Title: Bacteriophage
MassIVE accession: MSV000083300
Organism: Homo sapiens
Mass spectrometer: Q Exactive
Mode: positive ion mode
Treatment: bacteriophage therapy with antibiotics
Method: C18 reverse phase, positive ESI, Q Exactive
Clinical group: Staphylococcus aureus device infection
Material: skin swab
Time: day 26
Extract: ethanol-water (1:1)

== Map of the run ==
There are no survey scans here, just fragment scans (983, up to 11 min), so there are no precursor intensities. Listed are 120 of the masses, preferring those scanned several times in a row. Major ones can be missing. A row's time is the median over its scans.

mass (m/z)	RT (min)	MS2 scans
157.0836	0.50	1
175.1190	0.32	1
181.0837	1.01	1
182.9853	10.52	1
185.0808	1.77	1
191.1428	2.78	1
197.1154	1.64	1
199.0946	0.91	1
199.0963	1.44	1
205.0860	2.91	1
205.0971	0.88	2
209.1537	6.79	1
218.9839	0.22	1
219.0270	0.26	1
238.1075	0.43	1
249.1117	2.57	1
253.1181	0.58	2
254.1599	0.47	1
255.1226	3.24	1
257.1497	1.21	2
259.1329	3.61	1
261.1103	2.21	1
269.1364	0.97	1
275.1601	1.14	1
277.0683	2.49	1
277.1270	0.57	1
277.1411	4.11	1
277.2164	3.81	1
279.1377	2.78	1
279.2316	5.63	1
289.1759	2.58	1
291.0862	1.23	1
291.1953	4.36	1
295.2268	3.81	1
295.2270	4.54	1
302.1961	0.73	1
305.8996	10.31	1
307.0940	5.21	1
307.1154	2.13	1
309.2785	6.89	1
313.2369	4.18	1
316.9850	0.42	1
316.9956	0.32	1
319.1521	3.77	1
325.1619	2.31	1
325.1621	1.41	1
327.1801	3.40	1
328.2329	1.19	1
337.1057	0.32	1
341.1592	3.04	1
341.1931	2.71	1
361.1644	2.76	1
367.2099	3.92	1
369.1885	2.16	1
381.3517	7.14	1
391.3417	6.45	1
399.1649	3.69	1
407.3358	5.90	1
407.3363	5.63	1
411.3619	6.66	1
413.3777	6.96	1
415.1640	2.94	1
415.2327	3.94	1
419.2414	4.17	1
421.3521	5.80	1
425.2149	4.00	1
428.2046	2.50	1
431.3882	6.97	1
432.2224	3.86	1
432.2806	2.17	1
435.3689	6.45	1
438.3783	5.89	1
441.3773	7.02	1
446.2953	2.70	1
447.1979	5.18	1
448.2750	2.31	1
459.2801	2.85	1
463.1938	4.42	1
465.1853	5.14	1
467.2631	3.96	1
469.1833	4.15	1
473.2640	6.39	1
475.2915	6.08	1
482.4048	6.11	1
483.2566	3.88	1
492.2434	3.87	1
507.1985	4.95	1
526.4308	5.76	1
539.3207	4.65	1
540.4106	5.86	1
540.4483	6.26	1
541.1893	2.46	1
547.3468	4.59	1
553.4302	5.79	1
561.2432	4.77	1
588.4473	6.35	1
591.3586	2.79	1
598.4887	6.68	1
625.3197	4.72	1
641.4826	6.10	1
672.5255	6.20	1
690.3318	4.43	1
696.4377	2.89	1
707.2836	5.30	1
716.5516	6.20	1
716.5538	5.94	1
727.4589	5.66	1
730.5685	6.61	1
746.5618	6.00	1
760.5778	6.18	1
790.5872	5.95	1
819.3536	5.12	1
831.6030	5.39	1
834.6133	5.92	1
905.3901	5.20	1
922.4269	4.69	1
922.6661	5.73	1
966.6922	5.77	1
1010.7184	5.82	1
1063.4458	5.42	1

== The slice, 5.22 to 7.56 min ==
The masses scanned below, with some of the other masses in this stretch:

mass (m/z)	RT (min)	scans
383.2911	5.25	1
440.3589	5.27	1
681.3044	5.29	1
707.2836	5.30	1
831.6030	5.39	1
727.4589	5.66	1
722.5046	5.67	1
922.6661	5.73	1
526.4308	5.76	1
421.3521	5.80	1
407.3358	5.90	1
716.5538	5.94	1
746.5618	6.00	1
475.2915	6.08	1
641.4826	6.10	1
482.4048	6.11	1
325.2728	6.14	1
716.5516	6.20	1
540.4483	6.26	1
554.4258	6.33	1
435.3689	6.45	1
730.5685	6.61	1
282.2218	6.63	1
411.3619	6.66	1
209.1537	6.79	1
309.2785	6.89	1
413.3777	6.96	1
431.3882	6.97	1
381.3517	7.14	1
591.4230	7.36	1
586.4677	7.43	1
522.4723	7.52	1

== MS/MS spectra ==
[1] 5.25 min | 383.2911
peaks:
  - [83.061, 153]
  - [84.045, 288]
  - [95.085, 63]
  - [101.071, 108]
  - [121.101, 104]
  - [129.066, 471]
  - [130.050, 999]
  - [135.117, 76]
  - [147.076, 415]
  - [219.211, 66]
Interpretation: The ion is C21H39N2O4+. Class: Carboxylic acids and derivatives.
Assigned peaks:
  83.061 C4H7N2+
  84.045 C4H6NO+
  95.085 C7H11+
  101.071 C4H9N2O+
  121.101 C9H13+
  129.066 C5H9N2O2+
  130.050 C5H8NO3+
  135.117 C10H15+
  147.076 C5H11N2O3+
  219.211 C16H27+ (C5H12N2O4 lost)

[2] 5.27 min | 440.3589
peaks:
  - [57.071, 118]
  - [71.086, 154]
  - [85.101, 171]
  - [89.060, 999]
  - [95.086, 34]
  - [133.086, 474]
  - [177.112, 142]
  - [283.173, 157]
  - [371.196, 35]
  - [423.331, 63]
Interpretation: Ion C22H50NO7+, likely [M+NH4]+ of C22H46O7; structure open. Class: Organooxygen compounds.
Chance of each structure for C22H46O7 [M+NH4]+:
  CCCCCCCCCCOCCOCCOCCOCCOCCOCCO 45%
  CC(C)CCCCCCCOCCOCCOCCOCCOCCOCCO 6%
  other 49%
Assigned peaks:
  57.071 C4H9+
  71.086 C5H11+
  85.101 C6H13+
  89.060 C4H9O2+
  133.086 C6H13O3+
  177.112 C8H17O4+
  423.331 C22H47O7+ (NH3 lost)

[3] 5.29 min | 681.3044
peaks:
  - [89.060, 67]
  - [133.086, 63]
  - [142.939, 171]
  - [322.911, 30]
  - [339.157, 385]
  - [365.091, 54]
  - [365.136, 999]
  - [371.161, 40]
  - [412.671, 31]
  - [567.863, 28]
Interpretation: Low-mass fragments fit 133.086 C6H13O3+, 89.060 C4H9O2+. No formula scored well. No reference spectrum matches.

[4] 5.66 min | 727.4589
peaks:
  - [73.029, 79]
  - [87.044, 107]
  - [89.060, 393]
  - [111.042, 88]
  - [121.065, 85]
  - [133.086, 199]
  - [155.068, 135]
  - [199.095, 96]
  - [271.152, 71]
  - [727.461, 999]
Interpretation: Ion C37H68NaO12+, likely [M+Na]+ of C37H68O12; structure open.
Chance of each structure for C37H68O12 [M+Na]+:
  CCCCCCC(C)(C)c1ccc(OCCOCCOCCOCCOCCOCCOCCOCCOCCOCCOCCO)cc1 11%
  CCCCCCCCCc1ccc(OCCOCCOCCOCCOCCOCCOCCOCCOCCOCCOCCO)cc1 11%
  other 78%
Assigned peaks:
  73.029 C3H5O2+
  87.044 C4H7O2+
  89.060 C4H9O2+
  111.042 C4H8NaO2+
  121.065 C8H9O+
  133.086 C6H13O3+
  155.068 C6H12NaO3+
  199.095 C8H16NaO4+
  271.152 C12H24NaO5+
  727.461 precursor

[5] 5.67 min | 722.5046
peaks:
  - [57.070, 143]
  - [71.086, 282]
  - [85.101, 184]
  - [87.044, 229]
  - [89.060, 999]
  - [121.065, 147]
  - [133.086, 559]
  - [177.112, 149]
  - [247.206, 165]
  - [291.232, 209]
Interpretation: Elutes with scan 4, and the two masses fit one molecule, C37H68O12, as [M+Na]+ there and [M+NH4]+ here. [M+NH4]+ of C37H68O12; a weak lead is CCCCCCCCCc1ccc(OCCOCCOCCOCCOCCOCCOCCOCCOCCOCCOCCO)cc1 or something close to it. Class: Phenol ethers.
Chance of each structure for C37H68O12 [M+NH4]+:
  CCCCCCCCCc1ccc(OCCOCCOCCOCCOCCOCCOCCOCCOCCOCCOCCO)cc1 37%
  CCCCCCC(C)(C)c1ccc(OCCOCCOCCOCCOCCOCCOCCOCCOCCOCCOCCO)cc1 11%
  CCC(C)CCC(CC)c1ccc(OCCOCCOCCOCCOCCOCCOCCOCCOCCOCCOCCO)cc1 6%
  other 46%
Assigned peaks:
  57.070 C4H9+
  71.086 C5H11+
  85.101 C6H13+
  87.044 C4H7O2+
  89.060 C4H9O2+
  121.065 C8H9O+
  133.086 C6H13O3+
  177.112 C8H17O4+
  247.206 C17H27O+
  291.232 C19H31O2+

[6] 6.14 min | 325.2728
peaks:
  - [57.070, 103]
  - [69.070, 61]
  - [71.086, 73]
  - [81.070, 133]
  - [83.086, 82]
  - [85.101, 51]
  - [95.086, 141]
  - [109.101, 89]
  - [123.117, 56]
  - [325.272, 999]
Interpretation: The ion is C20H37O3+.
Assigned peaks:
  57.070 C4H9+
  69.070 C5H9+
  71.086 C5H11+
  81.070 C6H9+
  83.086 C6H11+
  85.101 C6H13+
  95.086 C7H11+
  109.101 C8H13+
  123.117 C9H15+
  325.272 precursor

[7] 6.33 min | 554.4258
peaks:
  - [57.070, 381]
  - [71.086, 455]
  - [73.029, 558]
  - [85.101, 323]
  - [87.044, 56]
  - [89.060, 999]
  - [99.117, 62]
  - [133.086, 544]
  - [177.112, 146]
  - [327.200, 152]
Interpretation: Ion C28H60NO9+, likely [M+NH4]+ of C28H56O9; structure open.
Chance of each structure for C28H56O9 [M+NH4]+:
  CCCCCCCCCCCCCC(=O)OCCOCCOCCOCCOCCOCCOCCO 25%
  other 75%
Assigned peaks:
  57.070 C4H9+
  71.086 C5H11+
  73.029 C3H5O2+
  85.101 C6H13+
  87.044 C4H7O2+
  89.060 C4H9O2+
  99.117 C7H15+
  133.086 C6H13O3+
  177.112 C8H17O4+

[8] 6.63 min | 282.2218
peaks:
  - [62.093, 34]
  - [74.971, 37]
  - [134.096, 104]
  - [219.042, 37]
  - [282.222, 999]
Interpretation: Ion C20H28N+, likely [M+H]+ of C20H27N; structure open.

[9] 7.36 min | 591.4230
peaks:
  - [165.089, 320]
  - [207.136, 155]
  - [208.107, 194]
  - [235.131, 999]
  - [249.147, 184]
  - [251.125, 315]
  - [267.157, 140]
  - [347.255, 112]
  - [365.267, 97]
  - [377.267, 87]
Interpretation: Best ion formula, uncertain: C33H60NaO7+. This ion alone may not settle the call.
Assigned peaks:
  165.089 C8H14NaO2+
  207.136 C11H20NaO2+
  235.131 C12H20NaO3+
  249.147 C13H22NaO3+
  251.125 C12H20NaO4+
  267.157 C13H24NaO4+
  347.255 C20H36NaO3+
  365.267 C20H38NaO4+
  377.267 C21H38NaO4+

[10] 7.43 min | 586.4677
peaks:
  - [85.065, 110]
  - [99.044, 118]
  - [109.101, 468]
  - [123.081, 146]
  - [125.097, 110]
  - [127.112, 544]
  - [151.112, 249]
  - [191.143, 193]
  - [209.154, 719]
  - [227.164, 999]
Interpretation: Precursor ion composition C33H64NO7+; no structure assigned.
Assigned peaks:
  85.065 C5H9O+
  99.044 C5H7O2+
  109.101 C8H13+
  123.081 C8H11O+
  125.097 C8H13O+
  127.112 C8H15O+
  151.112 C10H15O+
  191.143 C13H19O+
  209.154 C13H21O2+
  227.164 C13H23O3+

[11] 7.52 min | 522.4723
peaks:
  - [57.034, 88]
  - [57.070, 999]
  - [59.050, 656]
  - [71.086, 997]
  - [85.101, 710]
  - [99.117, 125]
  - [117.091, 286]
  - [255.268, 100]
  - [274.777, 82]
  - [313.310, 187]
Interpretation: Ion C29H64NO6+, likely [M+NH4]+ of C29H60O6; structure open. Class: Organooxygen compounds.
Chance of each structure for C29H60O6 [M+NH4]+:
  CCCCCCCCCCCCCCOCC(C)OCC(C)OCC(C)OCC(C)OCC(C)O (in silico) 15%
  other 85%
Assigned peaks:
  57.034 C3H5O+
  57.070 C4H9+
  59.050 C3H7O+
  71.086 C5H11+
  85.101 C6H13+
  99.117 C7H15+
  117.091 C6H13O2+
  255.268 C17H35O+

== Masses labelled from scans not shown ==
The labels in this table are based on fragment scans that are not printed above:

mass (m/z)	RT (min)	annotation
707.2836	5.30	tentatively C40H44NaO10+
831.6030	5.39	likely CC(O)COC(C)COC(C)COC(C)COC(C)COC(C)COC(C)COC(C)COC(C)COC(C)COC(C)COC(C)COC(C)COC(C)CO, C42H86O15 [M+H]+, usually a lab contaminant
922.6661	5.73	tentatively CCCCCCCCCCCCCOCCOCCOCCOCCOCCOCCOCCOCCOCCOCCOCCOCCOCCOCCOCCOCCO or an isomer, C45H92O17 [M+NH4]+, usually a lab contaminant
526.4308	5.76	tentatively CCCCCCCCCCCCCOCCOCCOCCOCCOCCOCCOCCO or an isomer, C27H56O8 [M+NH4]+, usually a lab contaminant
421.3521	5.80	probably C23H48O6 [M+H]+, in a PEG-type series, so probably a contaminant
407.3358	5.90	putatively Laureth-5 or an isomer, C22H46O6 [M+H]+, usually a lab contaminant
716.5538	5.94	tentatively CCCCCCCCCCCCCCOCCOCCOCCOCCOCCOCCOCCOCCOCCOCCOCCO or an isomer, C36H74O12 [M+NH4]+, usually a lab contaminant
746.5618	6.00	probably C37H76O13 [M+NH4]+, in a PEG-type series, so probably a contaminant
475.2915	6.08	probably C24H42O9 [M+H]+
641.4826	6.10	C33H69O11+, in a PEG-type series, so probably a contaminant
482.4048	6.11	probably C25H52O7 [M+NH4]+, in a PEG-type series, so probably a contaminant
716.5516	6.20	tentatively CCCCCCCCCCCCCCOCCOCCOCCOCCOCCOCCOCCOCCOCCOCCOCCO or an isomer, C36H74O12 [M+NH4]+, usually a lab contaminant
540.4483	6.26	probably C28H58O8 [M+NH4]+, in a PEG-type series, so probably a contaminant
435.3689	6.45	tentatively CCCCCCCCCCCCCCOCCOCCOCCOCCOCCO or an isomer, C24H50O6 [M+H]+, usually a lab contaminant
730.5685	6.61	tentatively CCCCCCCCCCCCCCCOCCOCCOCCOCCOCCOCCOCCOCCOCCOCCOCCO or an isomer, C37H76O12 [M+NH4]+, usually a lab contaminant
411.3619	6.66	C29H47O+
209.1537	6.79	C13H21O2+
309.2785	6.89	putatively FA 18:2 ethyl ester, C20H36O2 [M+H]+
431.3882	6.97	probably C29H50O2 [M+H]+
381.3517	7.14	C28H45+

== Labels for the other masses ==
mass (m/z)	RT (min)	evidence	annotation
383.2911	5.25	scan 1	C21H39N2O4+
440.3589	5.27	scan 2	probably C22H46O7 [M+NH4]+
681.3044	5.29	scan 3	not assigned
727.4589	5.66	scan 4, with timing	probably [M+Na]+ of the molecule that gives 722.5046 (C37H68O12), usually a lab contaminant
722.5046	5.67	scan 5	tentatively CCCCCCCCCc1ccc(OCCOCCOCCOCCOCCOCCOCCOCCOCCOCCOCCO)cc1 or an isomer, C37H68O12 [M+NH4]+, usually a lab contaminant
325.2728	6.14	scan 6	C20H37O3+
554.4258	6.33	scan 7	probably C28H56O9 [M+NH4]+
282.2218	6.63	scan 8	probably C20H27N [M+H]+
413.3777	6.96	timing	probably [M+H-H2O]+ of the molecule that gives 431.3882 (C29H50O2)
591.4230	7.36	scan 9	tentatively C33H60NaO7+
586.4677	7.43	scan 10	C33H64NO7+
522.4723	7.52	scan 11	probably C29H60O6 [M+NH4]+

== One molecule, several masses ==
- At 5.67 min, 2 masses probably come from one molecule, tentatively CCCCCCCCCc1ccc(OCCOCCOCCOCCOCCOCCOCCOCCOCCOCCOCCO)cc1 or an isomer (C37H68O12), usually a lab contaminant: 722.5046 [M+NH4]+ and 727.4589 [M+Na]+.
- At 6.97 min, 2 masses probably come from one molecule, C29H50O2: 431.3882 [M+H]+ and 413.3777 [M+H-H2O]+.